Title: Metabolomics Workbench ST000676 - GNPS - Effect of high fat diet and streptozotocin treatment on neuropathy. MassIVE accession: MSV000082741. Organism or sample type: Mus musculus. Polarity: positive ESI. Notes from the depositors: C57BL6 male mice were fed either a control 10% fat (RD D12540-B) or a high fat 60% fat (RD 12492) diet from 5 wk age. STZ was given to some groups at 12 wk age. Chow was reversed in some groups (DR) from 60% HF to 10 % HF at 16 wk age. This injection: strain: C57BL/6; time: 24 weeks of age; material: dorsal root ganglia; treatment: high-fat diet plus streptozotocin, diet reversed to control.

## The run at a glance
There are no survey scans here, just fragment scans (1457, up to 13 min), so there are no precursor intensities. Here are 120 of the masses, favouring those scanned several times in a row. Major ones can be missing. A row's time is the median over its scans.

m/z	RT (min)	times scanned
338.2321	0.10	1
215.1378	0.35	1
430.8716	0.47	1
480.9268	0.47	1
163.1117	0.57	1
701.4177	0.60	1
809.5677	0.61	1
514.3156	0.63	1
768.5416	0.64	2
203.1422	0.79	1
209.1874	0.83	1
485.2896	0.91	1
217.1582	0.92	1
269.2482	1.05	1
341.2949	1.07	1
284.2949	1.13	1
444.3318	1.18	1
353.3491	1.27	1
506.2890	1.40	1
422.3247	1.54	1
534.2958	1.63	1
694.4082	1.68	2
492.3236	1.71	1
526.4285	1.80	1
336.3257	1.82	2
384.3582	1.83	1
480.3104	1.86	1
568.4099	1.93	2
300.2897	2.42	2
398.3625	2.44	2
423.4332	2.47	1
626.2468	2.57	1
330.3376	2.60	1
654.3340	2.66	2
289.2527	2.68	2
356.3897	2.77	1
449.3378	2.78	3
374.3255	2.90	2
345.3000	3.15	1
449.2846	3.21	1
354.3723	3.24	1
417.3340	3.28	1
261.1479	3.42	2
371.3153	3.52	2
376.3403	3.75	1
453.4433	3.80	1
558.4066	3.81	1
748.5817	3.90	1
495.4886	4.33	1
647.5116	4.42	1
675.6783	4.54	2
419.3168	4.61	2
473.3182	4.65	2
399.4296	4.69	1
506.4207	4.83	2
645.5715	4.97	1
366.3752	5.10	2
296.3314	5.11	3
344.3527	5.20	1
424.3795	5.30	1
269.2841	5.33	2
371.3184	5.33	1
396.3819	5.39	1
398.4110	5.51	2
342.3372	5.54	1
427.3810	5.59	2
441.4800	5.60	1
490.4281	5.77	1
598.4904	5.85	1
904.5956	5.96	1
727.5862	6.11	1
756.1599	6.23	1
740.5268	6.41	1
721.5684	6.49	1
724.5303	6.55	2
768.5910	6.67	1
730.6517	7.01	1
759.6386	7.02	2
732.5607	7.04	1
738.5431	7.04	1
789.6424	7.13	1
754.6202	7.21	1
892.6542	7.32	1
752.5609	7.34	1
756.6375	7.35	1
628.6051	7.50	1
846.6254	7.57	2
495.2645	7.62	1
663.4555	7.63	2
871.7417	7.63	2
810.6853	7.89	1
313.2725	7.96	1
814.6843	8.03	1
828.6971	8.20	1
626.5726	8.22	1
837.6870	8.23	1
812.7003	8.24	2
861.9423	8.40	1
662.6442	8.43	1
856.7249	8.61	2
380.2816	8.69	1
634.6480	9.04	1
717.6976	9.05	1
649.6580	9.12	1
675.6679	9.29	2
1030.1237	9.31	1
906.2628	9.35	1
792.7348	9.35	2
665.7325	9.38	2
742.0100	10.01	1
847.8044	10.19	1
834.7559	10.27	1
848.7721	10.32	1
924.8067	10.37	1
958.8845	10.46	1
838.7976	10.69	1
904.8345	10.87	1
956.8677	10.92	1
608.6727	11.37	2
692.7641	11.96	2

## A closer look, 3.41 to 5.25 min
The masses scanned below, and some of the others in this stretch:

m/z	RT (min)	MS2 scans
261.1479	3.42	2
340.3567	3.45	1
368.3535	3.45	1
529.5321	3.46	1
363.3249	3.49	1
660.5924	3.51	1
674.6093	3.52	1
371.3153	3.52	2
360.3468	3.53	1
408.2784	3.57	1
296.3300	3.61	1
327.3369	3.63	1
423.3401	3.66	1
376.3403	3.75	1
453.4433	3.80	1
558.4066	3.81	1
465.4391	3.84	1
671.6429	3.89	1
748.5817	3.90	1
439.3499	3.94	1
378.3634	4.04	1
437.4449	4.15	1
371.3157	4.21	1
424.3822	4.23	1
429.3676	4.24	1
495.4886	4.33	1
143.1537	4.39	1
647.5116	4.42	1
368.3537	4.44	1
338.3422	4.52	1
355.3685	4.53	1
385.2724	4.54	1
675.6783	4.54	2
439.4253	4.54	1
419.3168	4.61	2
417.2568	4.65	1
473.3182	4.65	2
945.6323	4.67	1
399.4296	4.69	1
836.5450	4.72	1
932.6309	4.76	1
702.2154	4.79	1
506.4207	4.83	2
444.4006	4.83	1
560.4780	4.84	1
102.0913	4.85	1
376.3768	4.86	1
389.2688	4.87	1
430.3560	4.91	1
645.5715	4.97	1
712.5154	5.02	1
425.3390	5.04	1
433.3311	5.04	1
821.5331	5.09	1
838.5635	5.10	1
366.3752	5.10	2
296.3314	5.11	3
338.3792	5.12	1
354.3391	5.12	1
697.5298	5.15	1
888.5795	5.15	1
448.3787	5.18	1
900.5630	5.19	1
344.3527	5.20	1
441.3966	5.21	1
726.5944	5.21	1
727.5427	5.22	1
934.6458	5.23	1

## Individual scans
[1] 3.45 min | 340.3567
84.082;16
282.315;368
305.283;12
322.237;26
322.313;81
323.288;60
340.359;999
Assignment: Ion formula probably C22H46NO+. This scan alone may not settle the call. Confidence 0.73.
Assigned peaks: 340.359 = C22H46NO+ (precursor); 282.315 = C19H40N+ loss of C3H6O

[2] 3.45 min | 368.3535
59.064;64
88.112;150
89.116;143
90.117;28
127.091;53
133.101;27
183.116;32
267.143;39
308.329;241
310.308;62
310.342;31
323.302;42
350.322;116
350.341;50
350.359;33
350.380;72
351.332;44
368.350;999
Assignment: Ion formula probably C23H46NO2+.

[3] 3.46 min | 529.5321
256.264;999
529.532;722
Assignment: Candidate ion formulas, none certain: C32H69N2O3+, score 0.41.

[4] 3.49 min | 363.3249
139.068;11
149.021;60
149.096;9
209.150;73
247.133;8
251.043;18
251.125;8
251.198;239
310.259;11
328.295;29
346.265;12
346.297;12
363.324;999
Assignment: Ion formula probably C22H44NaO2+. Another ion of the same compound would help confirm this. Confidence 0.61.
Assigned peaks: 363.324 = C22H44NaO2+ (precursor); 251.198 = C14H28NaO2+; 209.150 = C11H22NaO2+

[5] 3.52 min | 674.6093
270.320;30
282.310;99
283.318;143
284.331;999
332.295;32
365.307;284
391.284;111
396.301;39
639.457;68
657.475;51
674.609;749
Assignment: Candidate ion formulas, none certain: C43H80NO4+, score 0.59. If C43H80NO4+: fragment formulas: 391.284 C24H39O4+, 284.331 C19H42N+.

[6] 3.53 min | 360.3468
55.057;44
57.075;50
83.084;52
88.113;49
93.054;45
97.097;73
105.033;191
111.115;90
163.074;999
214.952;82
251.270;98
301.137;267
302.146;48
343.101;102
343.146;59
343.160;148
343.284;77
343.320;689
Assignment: Ion formula C21H46NO3+; adduct and structure open. This scan alone may not settle the call.

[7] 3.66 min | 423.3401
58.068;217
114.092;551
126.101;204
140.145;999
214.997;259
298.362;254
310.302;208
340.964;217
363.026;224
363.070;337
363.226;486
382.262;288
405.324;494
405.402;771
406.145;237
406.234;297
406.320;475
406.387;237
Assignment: Small ions: 114.092 C6H12NO+.

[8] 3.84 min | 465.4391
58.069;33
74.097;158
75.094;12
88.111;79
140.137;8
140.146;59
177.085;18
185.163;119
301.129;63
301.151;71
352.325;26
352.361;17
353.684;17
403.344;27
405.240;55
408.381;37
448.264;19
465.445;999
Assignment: Small ions: 88.111 C5H14N+, 74.097 C4H12N+.

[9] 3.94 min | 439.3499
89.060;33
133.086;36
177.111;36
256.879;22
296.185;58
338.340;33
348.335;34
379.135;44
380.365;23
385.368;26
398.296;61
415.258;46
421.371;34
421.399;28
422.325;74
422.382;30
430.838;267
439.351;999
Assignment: Small ions: 133.086 C6H13O3+, 89.060 C4H9O2+.

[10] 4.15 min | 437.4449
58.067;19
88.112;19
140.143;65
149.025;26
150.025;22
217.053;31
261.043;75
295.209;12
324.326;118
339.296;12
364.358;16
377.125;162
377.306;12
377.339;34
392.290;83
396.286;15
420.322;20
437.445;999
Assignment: Small ions: 140.143 C9H18N+, 88.112 C5H14N+.

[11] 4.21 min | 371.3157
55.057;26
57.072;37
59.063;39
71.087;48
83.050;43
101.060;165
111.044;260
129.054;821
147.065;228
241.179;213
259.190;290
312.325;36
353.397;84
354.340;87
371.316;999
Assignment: Level 2: Di(2-ethylhexyl) adipate | C22H42O4 | [M+H]+ | CCCCC(CC)COC(=O)CCCCC(=O)OCC(CC)CCCC.
Assigned peaks: 371.316 = C22H43O4+ (precursor); 259.190 = C14H27O4+; 241.179 = C14H25O3+; 147.065 = C6H11O4+; 129.054 = C6H9O3+; 111.044 = C6H7O2+; 101.060 = C5H9O2+; 83.050 = C5H7O+

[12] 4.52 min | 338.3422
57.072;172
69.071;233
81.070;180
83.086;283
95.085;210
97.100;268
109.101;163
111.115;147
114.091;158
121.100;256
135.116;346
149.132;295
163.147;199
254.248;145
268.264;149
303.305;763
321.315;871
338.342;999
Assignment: Lipid FA 22:1 amide (C22H43NO, [M+H]+), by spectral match.
Assigned peaks: 338.342 = C22H44NO+ (precursor); 321.315 = C22H41O+ loss of NH3; 303.305 = C22H39+ loss of H2O + NH3; 254.248 = C16H32NO+ loss of C6H12; 163.147 = C12H19+; 149.132 = C11H17+; 135.116 = C10H15+; 121.100 = C9H13+; 114.091 = C6H12NO+; 109.101 = C8H13+; 97.100 = C7H13+; 95.085 = C7H11+; 83.086 = C6H11+; 81.070 = C6H9+

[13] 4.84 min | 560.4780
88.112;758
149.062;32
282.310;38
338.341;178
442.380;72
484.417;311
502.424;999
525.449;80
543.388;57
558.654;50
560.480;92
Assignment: Candidate ion formulas, none certain: C34H62N3O3+, score 0.17. Small ions: 88.112 C5H14N+.

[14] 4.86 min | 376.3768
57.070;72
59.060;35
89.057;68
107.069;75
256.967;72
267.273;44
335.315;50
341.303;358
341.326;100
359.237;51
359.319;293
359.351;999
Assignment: Small ions: 107.069 C4H11O3+, 57.070 C4H9+.

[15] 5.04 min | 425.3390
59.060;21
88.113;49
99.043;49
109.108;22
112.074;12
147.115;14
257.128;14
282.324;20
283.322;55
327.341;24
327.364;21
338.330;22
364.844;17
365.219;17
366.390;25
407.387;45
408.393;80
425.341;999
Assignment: Small ions: 88.113 C5H14N+, 59.060 C2H7N2+.

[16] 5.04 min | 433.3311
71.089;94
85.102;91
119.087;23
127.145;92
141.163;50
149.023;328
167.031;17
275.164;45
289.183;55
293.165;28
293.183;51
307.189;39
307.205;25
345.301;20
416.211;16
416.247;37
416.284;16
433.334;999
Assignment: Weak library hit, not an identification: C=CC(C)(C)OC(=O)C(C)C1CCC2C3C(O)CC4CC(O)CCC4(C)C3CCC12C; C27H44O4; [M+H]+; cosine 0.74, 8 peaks. Candidate ion formulas, none certain: C27H45O4+, score 0.19. Small ions: 141.163 C10H21+.

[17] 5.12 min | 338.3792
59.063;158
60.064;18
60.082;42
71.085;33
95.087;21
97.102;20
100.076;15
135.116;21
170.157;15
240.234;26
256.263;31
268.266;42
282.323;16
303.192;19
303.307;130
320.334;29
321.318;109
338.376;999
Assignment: Ion formula probably C23H48N+. Another ion of the same compound would help confirm this.

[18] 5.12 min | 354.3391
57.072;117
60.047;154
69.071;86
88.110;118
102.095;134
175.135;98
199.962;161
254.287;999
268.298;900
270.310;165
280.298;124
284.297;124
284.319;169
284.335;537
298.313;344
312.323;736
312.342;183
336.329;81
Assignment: Ion formula probably C22H44NO2+. This scan alone may not settle the call.

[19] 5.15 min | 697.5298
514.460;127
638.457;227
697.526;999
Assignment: Ion formula C37H75N2NaO6P+; adduct and structure open.

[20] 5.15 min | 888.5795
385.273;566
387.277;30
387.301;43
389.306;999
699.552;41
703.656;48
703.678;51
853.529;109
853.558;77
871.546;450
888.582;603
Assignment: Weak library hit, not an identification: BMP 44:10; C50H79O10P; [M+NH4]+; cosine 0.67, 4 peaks. Precursor loses NH3 to 871.546.

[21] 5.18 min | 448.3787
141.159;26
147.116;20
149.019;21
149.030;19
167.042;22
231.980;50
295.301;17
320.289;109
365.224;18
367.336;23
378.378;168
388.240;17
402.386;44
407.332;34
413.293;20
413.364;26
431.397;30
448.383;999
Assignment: No confident match or formula.

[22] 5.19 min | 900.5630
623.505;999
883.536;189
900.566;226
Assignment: Ion formula probably C47H83NO13P+. Confidence 0.90.
Assigned peaks: 900.566 = C47H83NO13P+ (precursor); 883.536 = C47H80O13P+ loss of NH3

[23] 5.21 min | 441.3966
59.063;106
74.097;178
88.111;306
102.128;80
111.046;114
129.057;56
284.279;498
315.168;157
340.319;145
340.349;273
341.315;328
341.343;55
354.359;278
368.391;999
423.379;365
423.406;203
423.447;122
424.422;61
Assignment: Small ions: 102.128 C6H16N+, 88.111 C5H14N+.

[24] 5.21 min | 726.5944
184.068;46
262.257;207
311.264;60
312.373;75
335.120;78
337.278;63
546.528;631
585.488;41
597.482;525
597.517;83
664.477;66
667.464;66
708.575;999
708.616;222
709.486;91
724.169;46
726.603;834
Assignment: Ion formula probably C42H80NO8+. This scan alone may not settle the call.

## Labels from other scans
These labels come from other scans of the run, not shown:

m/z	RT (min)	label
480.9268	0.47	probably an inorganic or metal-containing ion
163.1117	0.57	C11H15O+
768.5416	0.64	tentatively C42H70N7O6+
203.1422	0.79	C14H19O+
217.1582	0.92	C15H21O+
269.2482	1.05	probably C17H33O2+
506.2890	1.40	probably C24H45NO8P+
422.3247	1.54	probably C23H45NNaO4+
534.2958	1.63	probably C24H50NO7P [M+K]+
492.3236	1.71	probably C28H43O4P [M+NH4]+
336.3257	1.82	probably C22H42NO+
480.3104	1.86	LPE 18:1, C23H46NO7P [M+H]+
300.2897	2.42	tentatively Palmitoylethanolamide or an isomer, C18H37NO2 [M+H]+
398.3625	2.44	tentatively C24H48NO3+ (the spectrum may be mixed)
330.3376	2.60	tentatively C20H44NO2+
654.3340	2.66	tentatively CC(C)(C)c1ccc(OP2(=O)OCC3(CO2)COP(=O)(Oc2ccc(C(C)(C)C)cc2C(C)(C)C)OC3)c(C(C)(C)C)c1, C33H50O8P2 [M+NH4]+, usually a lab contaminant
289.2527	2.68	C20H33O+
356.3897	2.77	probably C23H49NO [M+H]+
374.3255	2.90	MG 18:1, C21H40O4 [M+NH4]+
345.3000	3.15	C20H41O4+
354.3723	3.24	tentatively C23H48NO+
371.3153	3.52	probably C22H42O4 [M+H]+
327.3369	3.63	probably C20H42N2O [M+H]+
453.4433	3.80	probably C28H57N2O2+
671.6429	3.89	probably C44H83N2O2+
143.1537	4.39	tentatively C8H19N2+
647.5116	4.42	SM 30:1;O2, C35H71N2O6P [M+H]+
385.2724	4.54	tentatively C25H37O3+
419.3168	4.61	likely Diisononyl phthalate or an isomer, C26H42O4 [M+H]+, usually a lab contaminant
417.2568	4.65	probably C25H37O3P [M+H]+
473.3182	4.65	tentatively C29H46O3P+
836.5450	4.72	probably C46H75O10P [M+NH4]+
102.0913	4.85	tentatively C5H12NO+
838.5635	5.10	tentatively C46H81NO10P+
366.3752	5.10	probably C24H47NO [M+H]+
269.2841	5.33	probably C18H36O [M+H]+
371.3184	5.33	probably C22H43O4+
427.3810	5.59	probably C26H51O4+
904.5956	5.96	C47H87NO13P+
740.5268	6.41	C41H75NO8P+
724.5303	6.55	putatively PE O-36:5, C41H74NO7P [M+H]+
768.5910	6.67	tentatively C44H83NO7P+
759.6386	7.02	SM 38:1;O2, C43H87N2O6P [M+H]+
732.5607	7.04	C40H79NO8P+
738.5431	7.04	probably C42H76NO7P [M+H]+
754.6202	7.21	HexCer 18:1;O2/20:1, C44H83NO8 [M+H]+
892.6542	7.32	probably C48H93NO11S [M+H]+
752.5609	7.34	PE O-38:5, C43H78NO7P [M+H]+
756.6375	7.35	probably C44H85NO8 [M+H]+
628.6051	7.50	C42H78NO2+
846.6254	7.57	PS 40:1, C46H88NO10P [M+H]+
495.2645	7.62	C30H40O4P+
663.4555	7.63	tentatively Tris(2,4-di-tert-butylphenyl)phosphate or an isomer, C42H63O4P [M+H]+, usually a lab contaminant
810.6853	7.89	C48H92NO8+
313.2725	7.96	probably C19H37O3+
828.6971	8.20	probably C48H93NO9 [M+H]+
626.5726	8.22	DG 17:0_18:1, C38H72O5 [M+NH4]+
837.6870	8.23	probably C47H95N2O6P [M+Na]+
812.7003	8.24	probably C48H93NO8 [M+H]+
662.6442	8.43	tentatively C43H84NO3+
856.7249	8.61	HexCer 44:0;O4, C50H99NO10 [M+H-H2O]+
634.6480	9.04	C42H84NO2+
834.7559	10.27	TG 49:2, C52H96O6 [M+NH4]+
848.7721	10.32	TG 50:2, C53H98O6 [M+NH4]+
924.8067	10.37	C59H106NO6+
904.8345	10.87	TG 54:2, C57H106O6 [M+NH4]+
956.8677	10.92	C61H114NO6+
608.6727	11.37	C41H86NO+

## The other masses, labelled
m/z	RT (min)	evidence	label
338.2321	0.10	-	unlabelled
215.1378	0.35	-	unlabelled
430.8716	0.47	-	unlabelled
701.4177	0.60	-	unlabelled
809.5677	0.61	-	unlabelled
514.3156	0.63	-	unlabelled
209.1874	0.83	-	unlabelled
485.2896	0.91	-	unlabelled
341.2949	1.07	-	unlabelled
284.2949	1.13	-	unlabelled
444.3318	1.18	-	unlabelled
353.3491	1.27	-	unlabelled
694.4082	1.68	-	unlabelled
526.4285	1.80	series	likely an ethoxylated polymer, in a series 44.026 Da apart in neutral mass
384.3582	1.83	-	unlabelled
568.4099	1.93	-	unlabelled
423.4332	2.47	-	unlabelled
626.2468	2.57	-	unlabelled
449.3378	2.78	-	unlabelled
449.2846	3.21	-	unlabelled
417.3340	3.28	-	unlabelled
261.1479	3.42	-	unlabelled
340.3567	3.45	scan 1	tentatively C22H46NO+
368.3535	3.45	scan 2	tentatively C23H46NO2+
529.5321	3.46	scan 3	unlabelled
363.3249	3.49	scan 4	tentatively C22H44NaO2+
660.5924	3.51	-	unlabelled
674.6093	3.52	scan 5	unlabelled
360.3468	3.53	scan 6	probably C21H46NO3+
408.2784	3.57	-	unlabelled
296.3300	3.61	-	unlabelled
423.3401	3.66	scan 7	unlabelled
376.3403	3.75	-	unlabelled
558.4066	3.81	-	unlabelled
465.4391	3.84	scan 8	unlabelled
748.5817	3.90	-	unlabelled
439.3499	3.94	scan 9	unlabelled
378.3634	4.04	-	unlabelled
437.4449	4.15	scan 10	unlabelled
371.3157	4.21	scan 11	putatively Di(2-ethylhexyl) adipate, C22H42O4 [M+H]+, usually a lab contaminant
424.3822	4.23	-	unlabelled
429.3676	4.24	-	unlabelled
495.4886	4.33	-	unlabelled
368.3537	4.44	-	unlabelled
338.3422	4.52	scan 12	putatively FA 22:1 amide, C22H43NO [M+H]+, usually a lab contaminant
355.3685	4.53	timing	probably [M+NH4]+ of the molecule that gives 338.3422 (putatively FA 22:1 amide), usually a lab contaminant
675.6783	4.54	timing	probably [2M+H]+ of the molecule that gives 338.3422 (putatively FA 22:1 amide), usually a lab contaminant
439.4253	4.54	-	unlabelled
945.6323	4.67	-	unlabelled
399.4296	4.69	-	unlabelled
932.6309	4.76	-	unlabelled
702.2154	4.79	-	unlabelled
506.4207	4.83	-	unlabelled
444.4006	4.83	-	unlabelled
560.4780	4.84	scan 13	unlabelled
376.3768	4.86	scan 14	unlabelled
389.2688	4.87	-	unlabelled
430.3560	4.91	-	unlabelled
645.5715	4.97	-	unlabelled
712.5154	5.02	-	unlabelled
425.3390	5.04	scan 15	unlabelled
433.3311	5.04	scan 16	unlabelled
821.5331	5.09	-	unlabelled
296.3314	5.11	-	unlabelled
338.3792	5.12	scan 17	tentatively C23H48N+
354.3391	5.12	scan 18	tentatively C22H44NO2+
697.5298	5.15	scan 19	probably C37H75N2NaO6P+
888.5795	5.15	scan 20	unlabelled
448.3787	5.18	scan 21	unlabelled
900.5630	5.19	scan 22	tentatively C47H83NO13P+
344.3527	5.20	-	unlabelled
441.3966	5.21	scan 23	unlabelled
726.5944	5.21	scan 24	tentatively C42H80NO8+
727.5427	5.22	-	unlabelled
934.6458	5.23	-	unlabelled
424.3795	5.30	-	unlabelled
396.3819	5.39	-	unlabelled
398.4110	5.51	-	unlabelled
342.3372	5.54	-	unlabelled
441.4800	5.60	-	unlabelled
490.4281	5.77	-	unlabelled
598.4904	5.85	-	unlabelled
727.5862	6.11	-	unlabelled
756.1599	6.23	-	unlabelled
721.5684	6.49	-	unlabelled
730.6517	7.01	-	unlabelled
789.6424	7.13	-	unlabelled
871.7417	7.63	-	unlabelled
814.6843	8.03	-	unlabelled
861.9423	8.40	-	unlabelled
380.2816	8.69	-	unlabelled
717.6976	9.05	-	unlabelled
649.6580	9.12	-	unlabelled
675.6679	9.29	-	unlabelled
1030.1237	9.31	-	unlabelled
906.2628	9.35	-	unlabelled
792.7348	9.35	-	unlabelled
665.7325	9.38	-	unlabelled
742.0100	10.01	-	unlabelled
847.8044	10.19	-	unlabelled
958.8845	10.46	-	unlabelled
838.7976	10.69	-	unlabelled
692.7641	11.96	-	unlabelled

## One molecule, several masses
- At 4.52 min, 3 masses probably come from one molecule, putatively FA 22:1 amide (C22H43NO), usually a lab contaminant: 338.3422 [M+H]+, 355.3685 [M+NH4]+ and 675.6783 [2M+H]+.